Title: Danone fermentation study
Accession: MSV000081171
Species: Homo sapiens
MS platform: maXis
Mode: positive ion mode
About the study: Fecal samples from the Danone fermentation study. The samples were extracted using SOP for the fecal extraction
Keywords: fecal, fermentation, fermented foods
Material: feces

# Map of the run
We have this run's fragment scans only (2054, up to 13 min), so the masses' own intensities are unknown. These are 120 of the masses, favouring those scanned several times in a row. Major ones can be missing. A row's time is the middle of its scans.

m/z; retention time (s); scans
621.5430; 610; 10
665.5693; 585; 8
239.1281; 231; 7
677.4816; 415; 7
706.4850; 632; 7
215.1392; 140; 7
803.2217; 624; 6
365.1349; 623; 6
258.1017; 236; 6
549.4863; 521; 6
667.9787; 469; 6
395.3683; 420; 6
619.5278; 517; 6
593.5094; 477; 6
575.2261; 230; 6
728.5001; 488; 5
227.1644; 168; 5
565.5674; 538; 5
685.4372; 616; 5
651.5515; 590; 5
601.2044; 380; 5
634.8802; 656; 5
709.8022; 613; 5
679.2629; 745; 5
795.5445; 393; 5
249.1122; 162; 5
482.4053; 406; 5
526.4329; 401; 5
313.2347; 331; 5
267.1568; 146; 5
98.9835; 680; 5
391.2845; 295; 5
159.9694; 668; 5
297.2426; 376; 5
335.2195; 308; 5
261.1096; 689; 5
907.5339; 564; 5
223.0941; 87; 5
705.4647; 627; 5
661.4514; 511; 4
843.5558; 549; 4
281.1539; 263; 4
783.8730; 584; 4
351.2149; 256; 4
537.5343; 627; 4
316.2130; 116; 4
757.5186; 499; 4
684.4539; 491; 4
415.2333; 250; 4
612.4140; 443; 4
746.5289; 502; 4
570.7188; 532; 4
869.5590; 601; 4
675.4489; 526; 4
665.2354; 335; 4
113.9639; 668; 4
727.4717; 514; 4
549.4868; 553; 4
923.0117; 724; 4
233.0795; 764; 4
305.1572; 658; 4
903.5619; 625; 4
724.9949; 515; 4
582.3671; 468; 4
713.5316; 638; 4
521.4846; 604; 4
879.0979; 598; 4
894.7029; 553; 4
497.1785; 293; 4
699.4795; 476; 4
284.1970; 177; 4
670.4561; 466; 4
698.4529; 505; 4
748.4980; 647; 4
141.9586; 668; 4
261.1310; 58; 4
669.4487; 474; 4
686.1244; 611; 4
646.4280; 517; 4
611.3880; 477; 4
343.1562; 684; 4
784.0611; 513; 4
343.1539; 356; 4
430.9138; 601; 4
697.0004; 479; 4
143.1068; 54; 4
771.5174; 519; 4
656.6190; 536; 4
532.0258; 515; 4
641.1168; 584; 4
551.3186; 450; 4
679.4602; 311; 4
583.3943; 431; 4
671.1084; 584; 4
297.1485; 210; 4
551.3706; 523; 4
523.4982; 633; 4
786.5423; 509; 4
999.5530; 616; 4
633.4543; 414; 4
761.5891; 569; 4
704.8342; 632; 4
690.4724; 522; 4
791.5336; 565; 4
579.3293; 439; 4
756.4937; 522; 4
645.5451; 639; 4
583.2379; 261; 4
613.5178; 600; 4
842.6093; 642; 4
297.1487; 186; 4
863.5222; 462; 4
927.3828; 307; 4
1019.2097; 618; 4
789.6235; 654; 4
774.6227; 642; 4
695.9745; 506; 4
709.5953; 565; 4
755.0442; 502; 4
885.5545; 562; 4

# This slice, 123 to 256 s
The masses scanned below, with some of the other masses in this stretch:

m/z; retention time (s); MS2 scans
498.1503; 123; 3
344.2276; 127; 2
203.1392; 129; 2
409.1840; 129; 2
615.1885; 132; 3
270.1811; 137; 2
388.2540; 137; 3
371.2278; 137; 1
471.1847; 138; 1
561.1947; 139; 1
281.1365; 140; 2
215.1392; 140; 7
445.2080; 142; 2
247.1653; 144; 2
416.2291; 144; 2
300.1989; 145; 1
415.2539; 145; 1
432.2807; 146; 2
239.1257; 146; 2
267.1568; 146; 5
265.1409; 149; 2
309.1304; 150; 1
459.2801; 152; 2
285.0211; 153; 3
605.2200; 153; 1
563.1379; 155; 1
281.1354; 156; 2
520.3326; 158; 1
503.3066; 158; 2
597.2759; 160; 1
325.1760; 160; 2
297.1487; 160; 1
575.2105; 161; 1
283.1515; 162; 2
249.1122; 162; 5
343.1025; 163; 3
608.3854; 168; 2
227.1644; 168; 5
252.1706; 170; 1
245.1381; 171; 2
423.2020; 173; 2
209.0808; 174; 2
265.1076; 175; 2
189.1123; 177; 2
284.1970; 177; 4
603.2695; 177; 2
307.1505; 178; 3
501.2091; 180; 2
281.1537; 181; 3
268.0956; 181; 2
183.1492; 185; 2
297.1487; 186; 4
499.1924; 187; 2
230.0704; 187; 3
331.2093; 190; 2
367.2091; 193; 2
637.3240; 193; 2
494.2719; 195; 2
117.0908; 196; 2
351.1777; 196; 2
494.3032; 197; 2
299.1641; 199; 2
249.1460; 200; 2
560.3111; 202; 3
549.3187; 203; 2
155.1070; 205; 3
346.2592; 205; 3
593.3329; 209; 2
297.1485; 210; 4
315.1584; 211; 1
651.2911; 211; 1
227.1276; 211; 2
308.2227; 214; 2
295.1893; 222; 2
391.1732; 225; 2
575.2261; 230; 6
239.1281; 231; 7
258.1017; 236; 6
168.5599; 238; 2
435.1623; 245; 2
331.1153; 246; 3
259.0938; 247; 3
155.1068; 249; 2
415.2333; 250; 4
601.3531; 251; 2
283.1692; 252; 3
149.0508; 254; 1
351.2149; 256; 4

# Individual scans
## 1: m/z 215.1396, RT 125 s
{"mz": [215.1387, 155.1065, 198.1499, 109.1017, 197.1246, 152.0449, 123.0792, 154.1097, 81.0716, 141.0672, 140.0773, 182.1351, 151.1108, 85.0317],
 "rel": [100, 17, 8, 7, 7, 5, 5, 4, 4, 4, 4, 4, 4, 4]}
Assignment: By mass alone: 109.1017 C8H13+. No formula scored well. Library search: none.

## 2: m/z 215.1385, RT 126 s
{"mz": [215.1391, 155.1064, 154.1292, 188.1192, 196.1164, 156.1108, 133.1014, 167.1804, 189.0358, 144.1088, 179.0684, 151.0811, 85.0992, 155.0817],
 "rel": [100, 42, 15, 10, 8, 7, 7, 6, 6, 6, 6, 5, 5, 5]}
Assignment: Ion formula probably C10H19N2O3+.

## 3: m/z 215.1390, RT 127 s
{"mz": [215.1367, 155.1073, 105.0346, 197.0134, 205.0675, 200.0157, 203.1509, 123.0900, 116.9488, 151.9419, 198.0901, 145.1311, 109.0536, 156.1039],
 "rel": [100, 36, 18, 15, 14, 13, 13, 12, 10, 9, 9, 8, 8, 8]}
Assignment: By mass alone: 155.1073 C9H15O2+. No formula scored well. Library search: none.

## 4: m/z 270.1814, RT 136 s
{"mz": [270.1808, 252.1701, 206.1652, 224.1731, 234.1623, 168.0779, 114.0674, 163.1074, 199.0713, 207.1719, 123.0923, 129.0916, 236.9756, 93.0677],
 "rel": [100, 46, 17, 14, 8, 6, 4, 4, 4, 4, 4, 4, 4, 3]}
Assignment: Ion formula probably C13H24N3O3+.
Annotated peaks:
270.1808 C13H24N3O3+ precursor
252.1701 C13H22N3O2+ (H2O lost)
206.1652 C12H20N3+ (CH2O2 + H2O lost)
168.0779 C9H12O3+•
163.1074 C6H15N2O3+
129.0916 C7H13O2+
123.0923 C7H11N2+

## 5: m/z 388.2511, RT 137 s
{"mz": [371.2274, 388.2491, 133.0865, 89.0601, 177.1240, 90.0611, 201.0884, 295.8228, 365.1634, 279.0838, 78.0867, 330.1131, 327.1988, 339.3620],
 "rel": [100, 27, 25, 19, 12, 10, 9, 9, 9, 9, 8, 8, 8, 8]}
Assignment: By mass alone: 133.0865 C6H13O3+, 89.0601 C4H9O2+. Possible markers: 133.0865 (polyethylene glycol unit), 89.0601 (polyethylene glycol unit). No formula scored well. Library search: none.

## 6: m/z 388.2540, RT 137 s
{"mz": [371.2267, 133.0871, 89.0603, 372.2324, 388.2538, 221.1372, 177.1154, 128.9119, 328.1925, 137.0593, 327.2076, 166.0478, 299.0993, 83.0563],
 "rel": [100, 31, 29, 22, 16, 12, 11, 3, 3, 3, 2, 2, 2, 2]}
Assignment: Likely Octaethylene glycol, OCCOCCOCCOCCOCCOCCOCCOCCO (C16H34O9, [M+NH4]+). A better scan would help confirm this.
Annotated peaks:
388.2538 C16H38NO9+ precursor
371.2267 C16H35O9+ (NH3 lost)
177.1154 C11H15NO+•
89.0603 C4H9O2+ (piece *CCOCCO)
Chance of each structure for C16H34O9 [M+NH4]+:
Octaethylene glycol, OCCOCCOCCOCCOCCOCCOCCOCCO, p=0.78
other, p=0.22

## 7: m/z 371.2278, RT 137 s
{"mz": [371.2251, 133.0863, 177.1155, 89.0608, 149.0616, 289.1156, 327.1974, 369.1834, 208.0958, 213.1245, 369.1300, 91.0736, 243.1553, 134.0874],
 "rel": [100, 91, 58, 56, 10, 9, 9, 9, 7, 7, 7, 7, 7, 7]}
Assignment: Appears at about the same time as scan 6, and together they fit one molecule, C16H34O9, as [M+NH4]+ there and [M+H]+ here. That would make the ion C16H35O9+.

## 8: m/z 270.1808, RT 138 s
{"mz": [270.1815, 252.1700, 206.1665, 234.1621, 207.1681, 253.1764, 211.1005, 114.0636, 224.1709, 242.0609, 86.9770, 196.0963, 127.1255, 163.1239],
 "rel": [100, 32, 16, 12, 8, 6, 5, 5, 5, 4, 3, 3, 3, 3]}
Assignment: Ion formula probably C13H24N3O3+.

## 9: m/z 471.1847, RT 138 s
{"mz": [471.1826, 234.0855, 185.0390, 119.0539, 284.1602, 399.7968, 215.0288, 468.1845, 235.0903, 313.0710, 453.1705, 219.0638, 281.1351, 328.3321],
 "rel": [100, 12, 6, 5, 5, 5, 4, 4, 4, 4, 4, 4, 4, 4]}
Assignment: Tentative formulas, best first: C24H25F2N4O4+, score 0.26. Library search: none.

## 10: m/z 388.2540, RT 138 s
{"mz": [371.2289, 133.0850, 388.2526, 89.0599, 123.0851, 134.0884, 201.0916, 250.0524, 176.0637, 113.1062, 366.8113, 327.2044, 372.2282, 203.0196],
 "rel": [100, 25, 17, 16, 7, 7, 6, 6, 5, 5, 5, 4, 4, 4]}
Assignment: Likely Octaethylene glycol, OCCOCCOCCOCCOCCOCCOCCOCCO (C16H34O9, [M+NH4]+). A better scan would help confirm this.
Annotated peaks:
388.2526 C16H38NO9+ precursor
371.2289 C16H35O9+ (NH3 lost)
201.0916 C13H13O2+
133.0850 C6H13O3+ (piece *CCOCCOCCO)
89.0599 C4H9O2+ (piece *CCOCCO)
Chance of each structure for C16H34O9 [M+NH4]+:
Octaethylene glycol, OCCOCCOCCOCCOCCOCCOCCOCCO, p=0.78
other, p=0.22

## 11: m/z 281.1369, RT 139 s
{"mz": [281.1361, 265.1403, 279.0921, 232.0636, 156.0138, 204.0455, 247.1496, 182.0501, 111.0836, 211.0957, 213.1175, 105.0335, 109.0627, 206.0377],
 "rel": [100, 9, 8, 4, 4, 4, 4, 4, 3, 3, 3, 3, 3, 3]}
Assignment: Ion formula probably C15H21O5+. A better scan would help confirm this.

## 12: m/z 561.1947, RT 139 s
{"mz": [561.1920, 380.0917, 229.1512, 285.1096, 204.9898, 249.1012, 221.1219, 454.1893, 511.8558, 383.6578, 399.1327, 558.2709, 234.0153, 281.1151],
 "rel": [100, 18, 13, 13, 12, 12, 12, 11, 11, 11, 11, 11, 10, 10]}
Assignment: Ion formula probably C26H34NaO12+. A better scan would help confirm this.

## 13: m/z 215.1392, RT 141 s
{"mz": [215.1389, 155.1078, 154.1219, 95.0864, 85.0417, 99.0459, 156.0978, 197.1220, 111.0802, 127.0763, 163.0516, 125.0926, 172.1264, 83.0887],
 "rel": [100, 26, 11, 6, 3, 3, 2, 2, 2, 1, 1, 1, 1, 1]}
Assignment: Ion formula probably C10H19N2O3+. A better scan would help confirm this.

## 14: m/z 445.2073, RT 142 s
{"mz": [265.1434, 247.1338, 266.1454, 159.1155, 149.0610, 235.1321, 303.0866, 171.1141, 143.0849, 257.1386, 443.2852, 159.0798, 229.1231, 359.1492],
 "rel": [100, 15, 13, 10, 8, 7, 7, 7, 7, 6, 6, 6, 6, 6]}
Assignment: [M+H]+ of C21H32O10; a weak lead is dihydrophaseic acid 4-O-glucoside, CC(C=CC1(O)C2(C)COC1(C)CC(OC1OC(CO)C(O)C(O)C1O)C2)=CC(=O)O or something close to it. Class: Prenol lipids.
Annotated peaks:
359.1492 C20H23O6+
265.1434 C15H21O4+
257.1386 C13H21O5+
247.1338 C15H19O3+
235.1321 C14H19O3+
229.1231 C15H17O2+
159.0798 C11H11O+
143.0849 C11H11+
Chance of each structure for C21H32O10 [M+H]+:
dihydrophaseic acid 4-O-glucoside, CC(C=CC1(O)C2(C)COC1(C)CC(OC1OC(CO)C(O)C(O)C1O)C2)=CC(=O)O, p=0.48
other, p=0.52

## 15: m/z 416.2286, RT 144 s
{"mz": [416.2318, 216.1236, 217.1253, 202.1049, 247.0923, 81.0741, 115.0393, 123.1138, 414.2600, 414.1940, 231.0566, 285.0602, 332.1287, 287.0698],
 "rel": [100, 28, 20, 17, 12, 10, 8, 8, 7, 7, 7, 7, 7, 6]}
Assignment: By mass alone: 115.0393 C5H7O3+. No formula scored well. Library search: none.

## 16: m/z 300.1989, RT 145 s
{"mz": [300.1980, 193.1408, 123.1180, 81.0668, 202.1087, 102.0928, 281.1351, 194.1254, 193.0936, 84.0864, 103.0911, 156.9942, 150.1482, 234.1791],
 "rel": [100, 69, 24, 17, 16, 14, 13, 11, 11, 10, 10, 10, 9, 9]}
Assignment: No formula scored well. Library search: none.

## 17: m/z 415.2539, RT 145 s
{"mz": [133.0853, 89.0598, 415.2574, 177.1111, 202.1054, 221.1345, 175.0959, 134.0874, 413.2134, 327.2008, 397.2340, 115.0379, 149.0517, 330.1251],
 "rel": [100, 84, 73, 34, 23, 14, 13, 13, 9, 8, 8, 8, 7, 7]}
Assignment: By mass alone: 115.0379 C5H7O3+, 89.0598 C4H9O2+. Possible markers: 89.0598 (polyethylene glycol unit). No formula scored well. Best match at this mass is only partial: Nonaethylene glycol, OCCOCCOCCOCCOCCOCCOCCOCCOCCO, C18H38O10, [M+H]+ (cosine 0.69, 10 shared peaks).

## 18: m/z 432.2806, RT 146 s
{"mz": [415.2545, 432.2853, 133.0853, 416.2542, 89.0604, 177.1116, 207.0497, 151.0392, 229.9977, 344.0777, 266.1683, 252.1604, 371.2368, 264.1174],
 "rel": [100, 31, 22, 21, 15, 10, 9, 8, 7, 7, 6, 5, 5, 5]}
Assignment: Ion formula probably C18H42NO10+. This ion alone may not settle the call.
Annotated peaks:
415.2545 C18H39O10+ (NH3 lost)
207.0497 C7H11O7+
177.1116 C8H17O4+
151.0392 C8H7O3+
133.0853 C6H13O3+
89.0604 C4H9O2+

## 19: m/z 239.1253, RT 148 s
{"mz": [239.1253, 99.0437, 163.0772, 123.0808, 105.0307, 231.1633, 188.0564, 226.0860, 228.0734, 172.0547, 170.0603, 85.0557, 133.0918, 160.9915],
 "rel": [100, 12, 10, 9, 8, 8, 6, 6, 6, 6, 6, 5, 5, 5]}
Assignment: Ion formula probably C11H20NaO4+.

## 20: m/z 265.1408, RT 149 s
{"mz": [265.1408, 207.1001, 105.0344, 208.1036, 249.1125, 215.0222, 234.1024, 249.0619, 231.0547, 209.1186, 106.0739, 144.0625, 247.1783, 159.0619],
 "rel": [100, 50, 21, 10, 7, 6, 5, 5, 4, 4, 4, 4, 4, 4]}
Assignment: Ion formula probably C13H22NaO4+. A better scan would help confirm this.

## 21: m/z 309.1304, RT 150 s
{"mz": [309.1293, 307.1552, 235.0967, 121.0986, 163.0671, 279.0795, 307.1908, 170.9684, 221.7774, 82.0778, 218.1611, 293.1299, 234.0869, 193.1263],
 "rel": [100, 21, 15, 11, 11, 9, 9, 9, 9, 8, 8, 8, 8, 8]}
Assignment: Ion formula probably C14H22NaO6+. A better scan would help confirm this.

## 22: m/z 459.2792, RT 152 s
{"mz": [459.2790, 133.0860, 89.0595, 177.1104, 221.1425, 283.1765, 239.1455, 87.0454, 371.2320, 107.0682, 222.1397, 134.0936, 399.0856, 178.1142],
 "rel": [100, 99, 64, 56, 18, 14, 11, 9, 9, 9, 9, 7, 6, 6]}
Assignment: Likely decaethylene glycol, OCCOCCOCCOCCOCCOCCOCCOCCOCCOCCO (C20H42O11, [M+H]+).
Annotated peaks:
459.2790 C20H43O11+ precursor
133.0860 C6H13O3+ (piece *CCOCCOCCO)
89.0595 C4H9O2+ (piece *CCOCCO)
Chance of each structure for C20H42O11 [M+H]+:
decaethylene glycol, OCCOCCOCCOCCOCCOCCOCCOCCOCCOCCO, p=0.79
CCOC(O)COCCOCCOCCOCCOCCOCCOCCOCCO, p=0.03
other, p=0.18

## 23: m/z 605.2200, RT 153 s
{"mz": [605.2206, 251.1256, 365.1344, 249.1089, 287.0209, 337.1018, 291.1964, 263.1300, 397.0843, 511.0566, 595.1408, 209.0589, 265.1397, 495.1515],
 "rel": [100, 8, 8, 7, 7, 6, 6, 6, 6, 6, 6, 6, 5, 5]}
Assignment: Composition C28H38NaO13+; not identified further. A better scan would help confirm this.

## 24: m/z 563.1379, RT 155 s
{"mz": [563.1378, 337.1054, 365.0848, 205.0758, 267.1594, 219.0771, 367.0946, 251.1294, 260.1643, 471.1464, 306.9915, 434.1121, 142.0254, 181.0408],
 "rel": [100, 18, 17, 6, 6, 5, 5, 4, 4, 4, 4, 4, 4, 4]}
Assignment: Ion formula probably C24H28NaO14+. A better scan would help confirm this.
Annotated peaks:
563.1378 C24H28NaO14+ precursor
267.1594 C15H23O4+
219.0771 C14H12NaO+
142.0254 C6H6O4+•

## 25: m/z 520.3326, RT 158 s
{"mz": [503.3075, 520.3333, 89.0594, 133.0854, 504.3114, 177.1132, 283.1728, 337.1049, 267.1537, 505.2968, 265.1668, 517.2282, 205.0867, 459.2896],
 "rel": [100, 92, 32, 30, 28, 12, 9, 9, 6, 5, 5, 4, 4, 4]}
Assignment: undecaethylene glycol, OCCOCCOCCOCCOCCOCCOCCOCCOCCOCCOCCO; C22H46O12, [M+NH4]+. No standard was run. A better scan would help confirm this.
Annotated peaks:
520.3333 C22H50NO12+ precursor
503.3075 C22H47O12+ (NH3 lost)
205.0867 C12H13O3+
133.0854 C6H13O3+ (piece *CCOCCOCCO)
89.0594 C4H9O2+ (piece *CCOCCO)
Chance of each structure for C22H46O12 [M+NH4]+:
undecaethylene glycol, OCCOCCOCCOCCOCCOCCOCCOCCOCCOCCOCCO, p=0.93
other, p=0.07

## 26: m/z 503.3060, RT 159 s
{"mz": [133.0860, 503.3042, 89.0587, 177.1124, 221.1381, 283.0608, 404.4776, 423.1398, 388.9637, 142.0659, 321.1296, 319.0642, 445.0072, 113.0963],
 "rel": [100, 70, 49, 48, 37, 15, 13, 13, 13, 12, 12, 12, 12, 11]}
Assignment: Comes out with scan 25, and the two masses fit one molecule, C22H46O12, as [M+NH4]+ there and [M+H]+ here. Likely undecaethylene glycol, OCCOCCOCCOCCOCCOCCOCCOCCOCCOCCOCCO (C22H46O12, [M+H]+). Class: Organooxygen compounds.
Annotated peaks:
503.3042 C22H47O12+ precursor
221.1381 C10H21O5+ (piece *CCOCCOCCOCCOCCO)
177.1124 C8H17O4+ (piece *CCOCCOCCOCCO)
133.0860 C6H13O3+ (piece *CCOCCOCCO)
113.0963 C7H13O+
89.0587 C4H9O2+ (piece *CCOCCO)
Chance of each structure for C22H46O12 [M+H]+:
undecaethylene glycol, OCCOCCOCCOCCOCCOCCOCCOCCOCCOCCOCCO, p=0.83
other, p=0.17

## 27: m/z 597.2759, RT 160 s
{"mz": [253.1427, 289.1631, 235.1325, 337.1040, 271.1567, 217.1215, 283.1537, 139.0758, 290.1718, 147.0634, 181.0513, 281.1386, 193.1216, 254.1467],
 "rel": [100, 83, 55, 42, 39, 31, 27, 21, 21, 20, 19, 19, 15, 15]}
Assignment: C26H45O15+; most likely C26H44O15 as [M+H]+. No structure assigned.
Annotated peaks:
289.1631 C14H25O6+
283.1537 C15H23O5+
281.1386 C15H21O5+
253.1427 C14H21O4+
235.1325 C14H19O3+
217.1215 C14H17O2+
193.1216 C12H17O2+
139.0758 C8H11O2+

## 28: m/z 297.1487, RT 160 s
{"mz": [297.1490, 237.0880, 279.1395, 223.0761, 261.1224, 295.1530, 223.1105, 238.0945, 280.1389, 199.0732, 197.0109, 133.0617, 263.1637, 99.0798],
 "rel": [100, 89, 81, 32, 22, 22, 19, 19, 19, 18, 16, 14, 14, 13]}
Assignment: Ion formula probably C19H21O3+.

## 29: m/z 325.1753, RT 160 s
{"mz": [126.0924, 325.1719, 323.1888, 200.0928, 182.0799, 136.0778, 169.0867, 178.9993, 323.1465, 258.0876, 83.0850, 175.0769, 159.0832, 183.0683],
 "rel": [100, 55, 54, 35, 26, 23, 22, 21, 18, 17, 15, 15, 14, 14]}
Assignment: Ion formula probably C16H25N2O5+. A better scan would help confirm this.

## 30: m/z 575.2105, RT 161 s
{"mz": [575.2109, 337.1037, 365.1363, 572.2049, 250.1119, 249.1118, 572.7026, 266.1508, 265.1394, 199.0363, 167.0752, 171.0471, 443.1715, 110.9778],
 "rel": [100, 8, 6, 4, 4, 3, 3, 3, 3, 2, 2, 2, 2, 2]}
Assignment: Ion formula probably C27H36NaO12+. A better scan would help confirm this.

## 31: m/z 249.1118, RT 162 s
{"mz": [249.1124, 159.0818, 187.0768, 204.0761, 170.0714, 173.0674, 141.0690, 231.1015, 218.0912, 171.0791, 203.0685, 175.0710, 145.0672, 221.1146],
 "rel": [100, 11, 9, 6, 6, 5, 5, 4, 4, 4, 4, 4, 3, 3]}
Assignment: Ion formula probably C14H17O4+.

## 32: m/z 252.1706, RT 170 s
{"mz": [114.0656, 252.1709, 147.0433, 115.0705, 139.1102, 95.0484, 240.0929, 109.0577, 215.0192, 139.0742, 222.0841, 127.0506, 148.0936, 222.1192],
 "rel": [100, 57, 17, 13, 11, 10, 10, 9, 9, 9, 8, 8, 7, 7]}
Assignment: Tentative formulas, best first: C13H22N3O2+, score 0.71. If right, neutral C13H21N3O2, [M+H]+. Under C13H22N3O2+: assigned ions: 127.0506 C5H7N2O2+, 114.0656 C4H8N3O+, 95.0484 C6H7O+. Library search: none.

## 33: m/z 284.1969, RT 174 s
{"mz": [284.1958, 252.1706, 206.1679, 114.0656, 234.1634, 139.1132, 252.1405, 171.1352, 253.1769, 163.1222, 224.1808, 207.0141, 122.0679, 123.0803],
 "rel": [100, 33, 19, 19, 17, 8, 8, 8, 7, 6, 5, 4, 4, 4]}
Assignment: Ion formula probably C14H26N3O3+. A better scan would help confirm this.

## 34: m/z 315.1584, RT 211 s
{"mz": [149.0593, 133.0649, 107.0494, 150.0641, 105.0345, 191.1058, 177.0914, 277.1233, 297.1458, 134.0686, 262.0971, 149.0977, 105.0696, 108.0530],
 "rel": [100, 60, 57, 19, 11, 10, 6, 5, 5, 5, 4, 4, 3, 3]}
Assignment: Likely Platyphyllonol, O=C(CCc1ccc(O)cc1)CC(O)CCc1ccc(O)cc1 or a close isomer (C19H22O4, [M+H]+). Class: Diarylheptanoids.
Annotated peaks:
191.1058 C12H15O2+
177.0914 C11H13O2+
149.0593 C9H9O2+
133.0649 C9H9O+
107.0494 C7H7O+
Chance of each structure for C19H22O4 [M+H]+:
Platyphyllonol, O=C(CCc1ccc(O)cc1)CC(O)CCc1ccc(O)cc1, p=0.36
other, p=0.64

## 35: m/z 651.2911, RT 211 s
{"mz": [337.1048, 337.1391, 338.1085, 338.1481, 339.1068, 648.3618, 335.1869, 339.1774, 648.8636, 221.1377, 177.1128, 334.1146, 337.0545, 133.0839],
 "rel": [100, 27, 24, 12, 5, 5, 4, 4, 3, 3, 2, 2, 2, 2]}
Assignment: Elutes with scan 34, and together they fit one molecule, C19H22O4, as [M+H]+ there and [2M+Na]+ here. The ion is then C38H44NaO8+.
Annotated peaks:
339.1068 C16H19O8+
338.1481 C19H23NaO4+•
337.1391 C19H22NaO4+

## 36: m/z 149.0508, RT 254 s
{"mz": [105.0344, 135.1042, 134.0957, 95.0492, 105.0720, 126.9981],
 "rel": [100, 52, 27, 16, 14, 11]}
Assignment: No formula scored well. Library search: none.

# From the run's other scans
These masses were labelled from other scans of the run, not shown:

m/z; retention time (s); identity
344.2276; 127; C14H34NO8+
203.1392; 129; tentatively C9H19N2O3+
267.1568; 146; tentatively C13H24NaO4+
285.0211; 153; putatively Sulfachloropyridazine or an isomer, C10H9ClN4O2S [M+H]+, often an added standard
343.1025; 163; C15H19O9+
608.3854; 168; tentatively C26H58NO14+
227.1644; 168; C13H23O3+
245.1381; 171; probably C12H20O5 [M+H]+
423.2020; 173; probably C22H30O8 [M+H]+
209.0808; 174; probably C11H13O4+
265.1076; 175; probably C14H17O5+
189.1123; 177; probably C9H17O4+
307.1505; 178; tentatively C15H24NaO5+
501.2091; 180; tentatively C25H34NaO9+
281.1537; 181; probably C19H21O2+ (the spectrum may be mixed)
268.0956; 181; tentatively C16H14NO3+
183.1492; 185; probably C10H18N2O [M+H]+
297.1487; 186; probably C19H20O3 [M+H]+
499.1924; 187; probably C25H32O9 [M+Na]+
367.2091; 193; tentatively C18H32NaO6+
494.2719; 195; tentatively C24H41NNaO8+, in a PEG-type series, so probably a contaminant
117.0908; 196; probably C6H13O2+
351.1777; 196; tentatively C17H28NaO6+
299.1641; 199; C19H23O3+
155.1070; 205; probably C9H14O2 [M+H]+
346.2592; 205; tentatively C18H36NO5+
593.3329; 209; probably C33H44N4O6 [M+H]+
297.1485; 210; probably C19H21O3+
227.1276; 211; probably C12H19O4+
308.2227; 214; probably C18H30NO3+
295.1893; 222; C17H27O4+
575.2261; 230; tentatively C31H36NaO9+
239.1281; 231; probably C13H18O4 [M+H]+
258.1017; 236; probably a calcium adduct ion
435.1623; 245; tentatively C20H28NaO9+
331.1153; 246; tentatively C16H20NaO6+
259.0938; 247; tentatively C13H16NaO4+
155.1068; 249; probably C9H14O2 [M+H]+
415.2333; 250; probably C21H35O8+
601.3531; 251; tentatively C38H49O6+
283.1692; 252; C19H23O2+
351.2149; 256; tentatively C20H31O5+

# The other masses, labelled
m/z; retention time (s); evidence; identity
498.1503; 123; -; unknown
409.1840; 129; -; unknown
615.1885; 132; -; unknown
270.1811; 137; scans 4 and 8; tentatively C13H24N3O3+
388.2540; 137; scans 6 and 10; likely Octaethylene glycol, C16H34O9 [M+NH4]+, usually a lab contaminant
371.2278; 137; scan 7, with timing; probably [M+H]+ of the molecule that gives 388.2540 (likely Octaethylene glycol), usually a lab contaminant
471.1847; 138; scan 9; unknown
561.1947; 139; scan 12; tentatively C26H34NaO12+
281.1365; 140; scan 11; tentatively C15H21O5+
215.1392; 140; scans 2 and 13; tentatively C10H19N2O3+
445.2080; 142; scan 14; tentatively dihydrophaseic acid 4-O-glucoside or an isomer, C21H32O10 [M+H]+
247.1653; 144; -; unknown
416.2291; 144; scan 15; unknown
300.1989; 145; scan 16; unknown
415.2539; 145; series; probably an ethoxylated polymer, in a series 44.026 Da apart in neutral mass
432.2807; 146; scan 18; tentatively C18H42NO10+
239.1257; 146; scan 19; tentatively C11H20NaO4+
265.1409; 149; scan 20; tentatively C13H22NaO4+
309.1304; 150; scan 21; tentatively C14H22NaO6+
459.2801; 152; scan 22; likely decaethylene glycol, C20H42O11 [M+H]+, usually a lab contaminant
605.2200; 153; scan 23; probably C28H38NaO13+
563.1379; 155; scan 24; tentatively C24H28NaO14+
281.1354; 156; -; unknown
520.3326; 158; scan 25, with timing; probably [M+NH4]+ of the molecule that gives 503.3066 (likely undecaethylene glycol), usually a lab contaminant
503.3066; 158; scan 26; likely undecaethylene glycol, C22H46O12 [M+H]+, usually a lab contaminant
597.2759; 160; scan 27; probably C26H44O15 [M+H]+
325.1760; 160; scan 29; tentatively C16H25N2O5+
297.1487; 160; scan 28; tentatively C19H21O3+
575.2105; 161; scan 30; tentatively C27H36NaO12+
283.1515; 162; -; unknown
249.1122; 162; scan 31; tentatively C14H17O4+
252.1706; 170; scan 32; unknown
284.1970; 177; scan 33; tentatively C14H26N3O3+
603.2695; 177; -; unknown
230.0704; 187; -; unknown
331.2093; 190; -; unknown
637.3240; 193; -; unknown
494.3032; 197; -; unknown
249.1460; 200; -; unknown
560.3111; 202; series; probably an ethoxylated polymer, in a series 44.026 Da apart in neutral mass
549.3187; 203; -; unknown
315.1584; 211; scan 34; likely Platyphyllonol or an isomer, C19H22O4 [M+H]+
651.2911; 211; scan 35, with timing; probably [2M+Na]+ of the molecule that gives 315.1584 (likely Platyphyllonol or an isomer)
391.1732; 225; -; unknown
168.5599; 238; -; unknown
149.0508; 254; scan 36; unknown

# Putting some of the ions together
- At 137 s, 2 masses probably come from one molecule, likely Octaethylene glycol (C16H34O9), usually a lab contaminant: 388.2540 [M+NH4]+ and 371.2278 [M+H]+.
- At 158 s, 2 masses probably come from one molecule, likely undecaethylene glycol (C22H46O12), usually a lab contaminant: 503.3066 [M+H]+ and 520.3326 [M+NH4]+.
- At 211 s, 2 masses probably come from one molecule, likely Platyphyllonol or an isomer (C19H22O4): 315.1584 [M+H]+ and 651.2911 [2M+Na]+.